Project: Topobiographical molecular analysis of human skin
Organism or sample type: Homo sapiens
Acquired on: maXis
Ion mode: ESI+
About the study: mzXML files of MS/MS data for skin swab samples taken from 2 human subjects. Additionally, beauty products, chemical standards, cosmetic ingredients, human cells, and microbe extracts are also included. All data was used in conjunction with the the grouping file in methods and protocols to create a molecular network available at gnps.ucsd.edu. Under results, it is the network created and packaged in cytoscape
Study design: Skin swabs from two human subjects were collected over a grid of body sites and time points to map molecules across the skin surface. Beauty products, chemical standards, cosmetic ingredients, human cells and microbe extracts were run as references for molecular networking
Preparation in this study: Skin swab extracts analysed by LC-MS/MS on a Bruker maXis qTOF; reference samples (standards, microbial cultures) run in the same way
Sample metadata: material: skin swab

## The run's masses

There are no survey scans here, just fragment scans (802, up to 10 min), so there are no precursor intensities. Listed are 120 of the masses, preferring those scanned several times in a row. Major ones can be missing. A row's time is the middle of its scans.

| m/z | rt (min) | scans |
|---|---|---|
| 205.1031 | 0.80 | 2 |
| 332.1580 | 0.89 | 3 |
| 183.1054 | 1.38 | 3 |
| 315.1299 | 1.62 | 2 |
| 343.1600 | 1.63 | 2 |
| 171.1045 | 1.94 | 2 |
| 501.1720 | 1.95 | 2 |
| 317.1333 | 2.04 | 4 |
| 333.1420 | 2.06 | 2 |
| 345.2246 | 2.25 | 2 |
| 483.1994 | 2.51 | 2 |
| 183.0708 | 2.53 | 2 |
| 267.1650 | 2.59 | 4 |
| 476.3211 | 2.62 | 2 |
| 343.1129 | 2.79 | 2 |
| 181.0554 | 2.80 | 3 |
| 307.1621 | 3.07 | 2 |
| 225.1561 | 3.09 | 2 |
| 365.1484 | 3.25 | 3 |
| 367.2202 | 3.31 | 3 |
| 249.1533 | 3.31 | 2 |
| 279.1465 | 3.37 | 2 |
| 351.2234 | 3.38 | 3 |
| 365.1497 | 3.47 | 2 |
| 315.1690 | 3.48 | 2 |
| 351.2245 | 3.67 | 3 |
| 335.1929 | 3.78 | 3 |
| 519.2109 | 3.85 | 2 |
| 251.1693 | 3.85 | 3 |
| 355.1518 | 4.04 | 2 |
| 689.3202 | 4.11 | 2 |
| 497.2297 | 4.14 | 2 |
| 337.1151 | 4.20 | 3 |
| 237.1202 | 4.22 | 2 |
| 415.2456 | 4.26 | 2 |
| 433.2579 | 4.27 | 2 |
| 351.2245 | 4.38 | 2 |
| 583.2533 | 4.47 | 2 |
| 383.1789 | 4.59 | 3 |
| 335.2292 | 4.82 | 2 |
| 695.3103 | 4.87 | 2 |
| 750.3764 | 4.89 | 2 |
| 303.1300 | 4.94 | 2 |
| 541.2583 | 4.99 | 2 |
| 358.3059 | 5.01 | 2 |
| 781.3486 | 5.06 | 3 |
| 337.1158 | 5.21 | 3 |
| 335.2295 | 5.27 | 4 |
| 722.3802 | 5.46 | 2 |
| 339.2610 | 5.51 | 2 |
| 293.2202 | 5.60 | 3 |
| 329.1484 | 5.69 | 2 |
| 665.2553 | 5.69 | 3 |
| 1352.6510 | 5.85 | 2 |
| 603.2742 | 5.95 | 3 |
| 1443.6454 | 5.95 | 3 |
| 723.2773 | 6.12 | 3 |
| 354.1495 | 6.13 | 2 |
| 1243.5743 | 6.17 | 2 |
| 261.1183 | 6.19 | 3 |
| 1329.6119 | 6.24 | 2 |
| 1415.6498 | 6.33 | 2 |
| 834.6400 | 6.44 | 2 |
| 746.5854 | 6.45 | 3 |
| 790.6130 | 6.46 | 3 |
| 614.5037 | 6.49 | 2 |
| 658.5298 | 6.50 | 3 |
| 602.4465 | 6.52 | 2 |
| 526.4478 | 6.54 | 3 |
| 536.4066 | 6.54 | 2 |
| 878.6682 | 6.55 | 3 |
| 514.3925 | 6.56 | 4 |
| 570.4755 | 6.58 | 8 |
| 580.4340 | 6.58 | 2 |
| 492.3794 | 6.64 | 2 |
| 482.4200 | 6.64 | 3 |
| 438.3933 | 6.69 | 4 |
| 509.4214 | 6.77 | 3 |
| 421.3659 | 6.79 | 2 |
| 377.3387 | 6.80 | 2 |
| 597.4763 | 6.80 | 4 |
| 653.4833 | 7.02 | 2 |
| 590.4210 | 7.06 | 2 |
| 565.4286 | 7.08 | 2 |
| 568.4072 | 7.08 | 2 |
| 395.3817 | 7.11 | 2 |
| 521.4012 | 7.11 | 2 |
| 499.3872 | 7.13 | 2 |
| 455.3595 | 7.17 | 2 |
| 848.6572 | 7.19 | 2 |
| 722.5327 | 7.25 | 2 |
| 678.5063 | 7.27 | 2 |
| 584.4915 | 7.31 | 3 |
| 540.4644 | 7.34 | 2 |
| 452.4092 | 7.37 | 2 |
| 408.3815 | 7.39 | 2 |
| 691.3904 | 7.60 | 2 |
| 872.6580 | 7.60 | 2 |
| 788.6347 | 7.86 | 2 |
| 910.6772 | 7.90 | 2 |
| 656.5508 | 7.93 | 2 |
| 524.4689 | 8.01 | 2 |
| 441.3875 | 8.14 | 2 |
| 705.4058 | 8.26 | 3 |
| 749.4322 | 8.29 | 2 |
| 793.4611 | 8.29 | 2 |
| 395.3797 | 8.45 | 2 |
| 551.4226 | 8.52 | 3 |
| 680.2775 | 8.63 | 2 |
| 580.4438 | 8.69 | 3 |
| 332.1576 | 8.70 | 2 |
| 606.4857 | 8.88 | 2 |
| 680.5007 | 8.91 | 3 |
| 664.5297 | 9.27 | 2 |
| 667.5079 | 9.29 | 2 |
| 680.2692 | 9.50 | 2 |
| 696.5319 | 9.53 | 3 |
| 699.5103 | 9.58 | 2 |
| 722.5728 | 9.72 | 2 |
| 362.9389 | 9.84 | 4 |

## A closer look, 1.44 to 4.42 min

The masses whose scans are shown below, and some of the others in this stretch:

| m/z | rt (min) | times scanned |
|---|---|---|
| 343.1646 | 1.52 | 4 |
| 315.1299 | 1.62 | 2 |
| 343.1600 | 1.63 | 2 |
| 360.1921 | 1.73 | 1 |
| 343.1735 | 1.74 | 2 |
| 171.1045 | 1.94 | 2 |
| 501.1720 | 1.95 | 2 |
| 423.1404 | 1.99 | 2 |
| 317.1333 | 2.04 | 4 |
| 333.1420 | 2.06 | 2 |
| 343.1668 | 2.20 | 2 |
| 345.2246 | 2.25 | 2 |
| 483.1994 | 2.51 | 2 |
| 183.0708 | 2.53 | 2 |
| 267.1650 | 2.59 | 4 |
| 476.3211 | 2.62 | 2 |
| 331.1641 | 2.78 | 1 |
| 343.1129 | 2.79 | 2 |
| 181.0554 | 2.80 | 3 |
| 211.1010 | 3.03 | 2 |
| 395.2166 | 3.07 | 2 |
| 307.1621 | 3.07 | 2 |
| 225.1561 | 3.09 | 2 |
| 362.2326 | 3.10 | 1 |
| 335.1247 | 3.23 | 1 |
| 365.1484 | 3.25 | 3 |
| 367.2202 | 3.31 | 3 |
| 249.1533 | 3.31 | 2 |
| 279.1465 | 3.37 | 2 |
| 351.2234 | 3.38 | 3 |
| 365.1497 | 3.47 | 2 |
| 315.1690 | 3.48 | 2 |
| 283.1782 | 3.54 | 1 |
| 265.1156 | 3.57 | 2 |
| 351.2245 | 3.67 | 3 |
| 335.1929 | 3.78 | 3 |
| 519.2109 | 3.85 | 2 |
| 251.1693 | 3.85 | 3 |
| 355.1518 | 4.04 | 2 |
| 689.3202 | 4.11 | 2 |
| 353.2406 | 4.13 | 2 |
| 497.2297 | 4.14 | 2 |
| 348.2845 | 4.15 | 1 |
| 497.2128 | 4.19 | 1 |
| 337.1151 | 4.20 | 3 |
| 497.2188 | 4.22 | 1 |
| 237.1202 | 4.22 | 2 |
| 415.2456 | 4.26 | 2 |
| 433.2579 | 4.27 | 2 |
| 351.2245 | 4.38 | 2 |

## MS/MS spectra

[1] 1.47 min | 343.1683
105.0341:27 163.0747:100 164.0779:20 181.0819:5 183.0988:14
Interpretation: Best ion formula, uncertain: C19H23N2O4+. This scan alone may not settle the call.
Peak assignments:
105.0341: C7H5O+
163.0747: C10H11O2+
183.0988: C10H15O3+

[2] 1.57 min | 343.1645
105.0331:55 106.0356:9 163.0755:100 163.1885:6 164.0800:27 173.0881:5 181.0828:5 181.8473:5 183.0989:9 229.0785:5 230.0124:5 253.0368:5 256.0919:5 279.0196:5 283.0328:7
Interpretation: Best ion formula, uncertain: C19H23N2O4+. This scan alone may not settle the call.
Peak assignments:
105.0331: C7H5O+
163.0755: C10H11O2+
181.0828: C10H13O3+
183.0989: C10H15O3+

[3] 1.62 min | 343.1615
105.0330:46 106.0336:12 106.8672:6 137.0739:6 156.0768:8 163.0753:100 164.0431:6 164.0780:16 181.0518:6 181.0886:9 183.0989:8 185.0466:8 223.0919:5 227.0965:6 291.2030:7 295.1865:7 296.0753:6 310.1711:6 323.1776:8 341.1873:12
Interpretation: Best ion formula, uncertain: C19H23N2O4+. This scan alone may not settle the call.
Peak assignments:
105.0330: C7H5O+
163.0753: C10H11O2+
183.0989: C10H15O3+

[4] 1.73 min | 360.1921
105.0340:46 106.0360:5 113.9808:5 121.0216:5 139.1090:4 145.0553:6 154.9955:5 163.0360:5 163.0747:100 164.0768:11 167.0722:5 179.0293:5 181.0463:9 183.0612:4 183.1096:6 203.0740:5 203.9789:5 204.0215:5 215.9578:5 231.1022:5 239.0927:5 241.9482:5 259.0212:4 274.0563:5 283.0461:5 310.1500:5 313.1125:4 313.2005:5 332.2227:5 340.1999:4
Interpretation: Best ion formula, uncertain: C19H26N3O4+. This ion alone may not settle the call.
Peak assignments:
105.0340: C7H5O+
113.9808: C3NO4+
163.0747: C10H11O2+
183.1096: C9H15N2O2+
231.1022: C14H15O3+
310.1500: C18H20N3O2+

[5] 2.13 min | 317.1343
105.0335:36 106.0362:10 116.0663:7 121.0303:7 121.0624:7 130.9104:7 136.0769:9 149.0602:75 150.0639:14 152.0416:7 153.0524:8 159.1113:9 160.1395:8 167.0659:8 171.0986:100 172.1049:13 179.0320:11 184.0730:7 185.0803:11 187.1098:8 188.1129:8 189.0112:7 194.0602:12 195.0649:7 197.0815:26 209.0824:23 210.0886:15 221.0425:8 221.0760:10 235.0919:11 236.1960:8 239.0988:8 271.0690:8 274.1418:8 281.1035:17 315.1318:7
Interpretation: Best ion formula, uncertain: C18H21O5+. This scan alone may not settle the call.
Peak assignments:
105.0335: C7H5O+
121.0624: C8H9O+
149.0602: C9H9O2+
153.0524: C8H9O3+
171.0986: C9H15O3+
179.0320: C9H7O4+
185.0803: C9H13O4+
187.1098: C13H15O+
195.0649: C10H11O4+
197.0815: C10H13O4+
221.0425: C11H9O5+

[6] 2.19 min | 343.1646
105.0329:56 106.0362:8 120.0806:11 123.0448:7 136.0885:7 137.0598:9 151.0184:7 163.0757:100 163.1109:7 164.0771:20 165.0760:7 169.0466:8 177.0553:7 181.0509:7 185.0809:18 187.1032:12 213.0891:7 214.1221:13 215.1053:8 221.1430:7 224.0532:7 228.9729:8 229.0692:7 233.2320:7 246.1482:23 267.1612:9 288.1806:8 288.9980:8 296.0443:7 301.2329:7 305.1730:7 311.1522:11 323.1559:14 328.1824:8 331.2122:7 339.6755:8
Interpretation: Best ion formula, uncertain: C19H23N2O4+.
Peak assignments:
105.0329: C7H5O+
120.0806: C8H10N+
123.0448: C7H7O2+
137.0598: C8H9O2+
163.0757: C10H11O2+
163.1109: C11H15O+
169.0466: C8H9O4+
177.0553: C10H9O3+
185.0809: C9H13O4+
213.0891: C14H13O2+
214.1221: C14H16NO+
215.1053: C14H15O2+
246.1482: C15H20NO2+

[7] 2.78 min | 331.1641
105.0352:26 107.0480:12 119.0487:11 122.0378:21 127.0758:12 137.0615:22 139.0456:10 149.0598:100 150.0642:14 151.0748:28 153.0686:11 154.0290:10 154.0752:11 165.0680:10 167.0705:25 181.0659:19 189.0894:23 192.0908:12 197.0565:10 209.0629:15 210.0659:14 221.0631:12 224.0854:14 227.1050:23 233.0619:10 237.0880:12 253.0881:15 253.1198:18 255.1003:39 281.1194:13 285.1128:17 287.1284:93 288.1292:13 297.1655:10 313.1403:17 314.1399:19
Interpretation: Best ion formula, uncertain: C18H23N2O4+. This ion alone may not settle the call.
Peak assignments:
107.0480: C7H7O+
119.0487: C8H7O+
127.0758: C7H11O2+
149.0598: C9H9O2+
151.0748: C9H11O2+
153.0686: C12H9+
165.0680: C13H9+
167.0705: C9H11O3+
181.0659: C13H9O+
189.0894: C12H13O2+
227.1050: C15H15O2+
255.1003: C16H15O3+
285.1128: C17H17O4+
287.1284: C17H19O4+
314.1399: C18H20NO4+

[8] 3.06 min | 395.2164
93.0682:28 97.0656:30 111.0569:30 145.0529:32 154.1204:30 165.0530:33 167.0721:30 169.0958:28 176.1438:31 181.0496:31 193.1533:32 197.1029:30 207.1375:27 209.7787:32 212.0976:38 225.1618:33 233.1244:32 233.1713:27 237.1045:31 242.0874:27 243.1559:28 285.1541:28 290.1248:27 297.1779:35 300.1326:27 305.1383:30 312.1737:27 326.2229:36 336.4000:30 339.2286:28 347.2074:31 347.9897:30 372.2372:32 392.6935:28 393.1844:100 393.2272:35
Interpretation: Best ion formula, uncertain: C21H27N6O2+. This scan alone may not settle the call.
Peak assignments:
93.0682: C7H9+
97.0656: C6H9O+
169.0958: C8H13N2O2+
176.1438: C12H18N+
197.1029: C8H13N4O2+
207.1375: C13H19O2+
225.1618: C17H21+
233.1244: C13H17N2O2+
243.1559: C9H19N6O2+
290.1248: C18H16N3O+
297.1779: C16H21N6+
305.1383: C18H17N4O+
339.2286: C19H27N6+

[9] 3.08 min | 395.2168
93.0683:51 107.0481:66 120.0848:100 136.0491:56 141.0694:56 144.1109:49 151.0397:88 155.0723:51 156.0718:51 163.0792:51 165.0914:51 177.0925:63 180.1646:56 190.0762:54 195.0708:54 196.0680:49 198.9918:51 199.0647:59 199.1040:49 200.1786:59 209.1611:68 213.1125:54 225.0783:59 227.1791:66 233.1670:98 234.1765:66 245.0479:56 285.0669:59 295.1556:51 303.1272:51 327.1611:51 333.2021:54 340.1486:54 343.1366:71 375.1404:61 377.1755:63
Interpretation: Best ion formula, uncertain: C21H27N6O2+. This scan alone may not settle the call.

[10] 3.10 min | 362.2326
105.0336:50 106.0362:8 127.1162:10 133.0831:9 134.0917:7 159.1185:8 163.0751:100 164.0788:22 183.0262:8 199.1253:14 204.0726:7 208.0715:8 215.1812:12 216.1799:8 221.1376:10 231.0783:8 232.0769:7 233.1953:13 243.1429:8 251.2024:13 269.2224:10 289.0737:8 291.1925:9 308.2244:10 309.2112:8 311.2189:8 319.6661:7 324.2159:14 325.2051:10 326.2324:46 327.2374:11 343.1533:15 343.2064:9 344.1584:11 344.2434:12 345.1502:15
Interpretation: Best ion formula, uncertain: C21H32NO4+.
Peak assignments:
105.0336: C7H5O+
163.0751: C10H11O2+
269.2224: C20H29+
291.1925: C18H27O3+
324.2159: C18H30NO4+

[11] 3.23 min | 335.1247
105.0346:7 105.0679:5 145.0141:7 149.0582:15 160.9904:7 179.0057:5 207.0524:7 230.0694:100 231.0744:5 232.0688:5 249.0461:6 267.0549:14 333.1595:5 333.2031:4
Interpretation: Best ion formula, uncertain: C19H20NaO4+. This ion alone may not settle the call.
Peak assignments:
105.0346: C7H5O+

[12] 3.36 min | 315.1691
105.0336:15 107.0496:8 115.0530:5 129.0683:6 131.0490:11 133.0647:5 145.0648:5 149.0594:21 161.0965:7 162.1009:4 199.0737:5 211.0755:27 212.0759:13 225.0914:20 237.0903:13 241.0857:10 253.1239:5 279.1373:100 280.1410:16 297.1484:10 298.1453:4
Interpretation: Reads as metal adduct ion.

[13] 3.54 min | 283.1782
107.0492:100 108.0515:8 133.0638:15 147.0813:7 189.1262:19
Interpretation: Best ion formula, uncertain: C18H23N2O+.
Peak assignments:
107.0492: C7H7O+
133.0638: C9H9O+
147.0813: C10H11O+
189.1262: C13H17O+

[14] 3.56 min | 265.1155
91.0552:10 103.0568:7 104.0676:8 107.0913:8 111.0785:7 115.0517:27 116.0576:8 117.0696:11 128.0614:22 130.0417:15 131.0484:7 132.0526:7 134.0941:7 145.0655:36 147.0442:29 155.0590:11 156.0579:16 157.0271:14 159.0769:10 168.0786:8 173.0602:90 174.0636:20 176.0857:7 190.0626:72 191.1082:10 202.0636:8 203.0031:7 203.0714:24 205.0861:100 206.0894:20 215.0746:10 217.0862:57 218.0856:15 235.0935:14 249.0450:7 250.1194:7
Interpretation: Best ion formula, uncertain: C13H17N2O4+. This scan alone may not settle the call.
Peak assignments:
91.0552: C7H7+
111.0785: C7H11O+
115.0517: C9H7+
117.0696: C9H9+
131.0484: C9H7O+
134.0941: C9H12N+
145.0655: C10H9O+
147.0442: C9H7O2+
155.0590: C10H7N2+
159.0769: C6H11N2O3+
168.0786: C12H10N+
173.0602: C11H9O2+
203.0714: C12H11O3+
205.0861: C12H13O3+

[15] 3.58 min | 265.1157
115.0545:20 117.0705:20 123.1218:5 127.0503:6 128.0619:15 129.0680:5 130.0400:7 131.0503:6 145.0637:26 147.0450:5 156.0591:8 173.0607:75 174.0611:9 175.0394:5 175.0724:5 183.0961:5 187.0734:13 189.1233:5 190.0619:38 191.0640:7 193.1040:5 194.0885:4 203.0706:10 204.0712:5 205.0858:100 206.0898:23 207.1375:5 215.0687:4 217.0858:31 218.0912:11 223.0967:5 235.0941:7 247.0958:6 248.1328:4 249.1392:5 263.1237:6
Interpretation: Best ion formula, uncertain: C13H17N2O4+. This scan alone may not settle the call.
Peak assignments:
115.0545: C9H7+
117.0705: C9H9+
127.0503: C5H7N2O2+
131.0503: C9H7O+
145.0637: C10H9O+
147.0450: C9H7O2+
173.0607: C11H9O2+
175.0394: C10H7O3+
187.0734: C12H11O2+
203.0706: C12H11O3+
205.0858: C12H13O3+
223.0967: C12H15O4+

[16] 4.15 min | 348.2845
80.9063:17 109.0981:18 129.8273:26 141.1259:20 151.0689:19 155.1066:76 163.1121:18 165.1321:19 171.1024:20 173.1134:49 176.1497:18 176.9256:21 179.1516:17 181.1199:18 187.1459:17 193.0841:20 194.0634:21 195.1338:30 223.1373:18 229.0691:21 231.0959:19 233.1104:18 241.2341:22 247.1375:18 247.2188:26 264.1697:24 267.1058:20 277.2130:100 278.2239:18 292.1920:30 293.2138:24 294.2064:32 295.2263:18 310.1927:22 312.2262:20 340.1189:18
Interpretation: Best ion formula, uncertain: C20H39NNaO2+. This ion alone may not settle the call. Much of the strong signal is not assigned to this ion.

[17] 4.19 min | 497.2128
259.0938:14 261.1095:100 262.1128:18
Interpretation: Best ion formula, uncertain: C26H34NaO8+. This scan alone may not settle the call.

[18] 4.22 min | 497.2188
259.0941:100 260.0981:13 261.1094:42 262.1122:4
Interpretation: Best ion formula, uncertain: C26H34NaO8+. This scan alone may not settle the call.

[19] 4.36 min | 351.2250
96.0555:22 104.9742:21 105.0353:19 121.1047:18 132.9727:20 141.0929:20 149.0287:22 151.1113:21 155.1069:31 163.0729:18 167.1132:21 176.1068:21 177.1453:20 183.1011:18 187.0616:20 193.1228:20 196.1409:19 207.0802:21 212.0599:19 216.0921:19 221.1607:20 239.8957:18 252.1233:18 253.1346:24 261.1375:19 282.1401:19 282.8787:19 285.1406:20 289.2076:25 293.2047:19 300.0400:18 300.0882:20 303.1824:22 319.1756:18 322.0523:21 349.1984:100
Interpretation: Best ion formula, uncertain: C22H32NaO2+. This ion alone may not settle the call.

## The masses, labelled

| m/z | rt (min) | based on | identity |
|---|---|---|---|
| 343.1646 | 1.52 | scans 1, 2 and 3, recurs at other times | tentatively C19H23N2O4+ (perhaps background, or a peak's tail) |
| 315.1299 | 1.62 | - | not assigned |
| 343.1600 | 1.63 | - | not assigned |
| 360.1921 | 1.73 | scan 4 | tentatively C19H26N3O4+ |
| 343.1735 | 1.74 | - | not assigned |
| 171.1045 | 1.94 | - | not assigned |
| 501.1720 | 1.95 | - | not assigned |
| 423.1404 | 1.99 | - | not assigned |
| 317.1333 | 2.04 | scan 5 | tentatively C18H21O5+ |
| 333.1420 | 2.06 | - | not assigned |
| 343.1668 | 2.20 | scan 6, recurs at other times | tentatively C19H23N2O4+ (perhaps background, or a peak's tail) |
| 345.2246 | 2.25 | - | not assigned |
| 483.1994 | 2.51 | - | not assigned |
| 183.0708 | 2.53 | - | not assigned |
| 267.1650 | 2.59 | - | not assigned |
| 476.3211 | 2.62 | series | likely an ethoxylated polymer, in a series 44.026 Da apart in neutral mass |
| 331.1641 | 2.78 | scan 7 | tentatively C18H23N2O4+ |
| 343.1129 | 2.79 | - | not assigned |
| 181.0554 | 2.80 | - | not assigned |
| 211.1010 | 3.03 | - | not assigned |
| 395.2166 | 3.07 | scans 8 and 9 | tentatively C21H27N6O2+ |
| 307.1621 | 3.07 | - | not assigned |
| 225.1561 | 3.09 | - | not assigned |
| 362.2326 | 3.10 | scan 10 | tentatively C21H32NO4+ |
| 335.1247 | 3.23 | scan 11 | tentatively C19H20NaO4+ |
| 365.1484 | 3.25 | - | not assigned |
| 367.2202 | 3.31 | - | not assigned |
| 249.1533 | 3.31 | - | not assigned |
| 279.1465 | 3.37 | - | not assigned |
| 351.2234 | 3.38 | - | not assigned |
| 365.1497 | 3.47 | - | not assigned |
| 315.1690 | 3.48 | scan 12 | probably a metal adduct ion |
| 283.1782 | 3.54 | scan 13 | tentatively C18H23N2O+ |
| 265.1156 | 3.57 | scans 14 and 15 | tentatively C13H17N2O4+ |
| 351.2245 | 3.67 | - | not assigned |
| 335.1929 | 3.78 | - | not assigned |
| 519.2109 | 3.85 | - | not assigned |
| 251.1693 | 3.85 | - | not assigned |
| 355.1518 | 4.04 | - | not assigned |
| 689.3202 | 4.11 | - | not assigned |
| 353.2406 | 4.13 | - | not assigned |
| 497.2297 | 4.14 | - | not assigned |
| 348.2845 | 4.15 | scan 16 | tentatively C20H39NNaO2+ (the spectrum may be mixed) |
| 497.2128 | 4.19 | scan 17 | tentatively C26H34NaO8+ |
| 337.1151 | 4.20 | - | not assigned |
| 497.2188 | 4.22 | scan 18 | tentatively C26H34NaO8+ |
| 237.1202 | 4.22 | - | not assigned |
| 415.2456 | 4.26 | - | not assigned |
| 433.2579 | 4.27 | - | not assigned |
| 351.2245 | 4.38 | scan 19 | tentatively C22H32NaO2+ |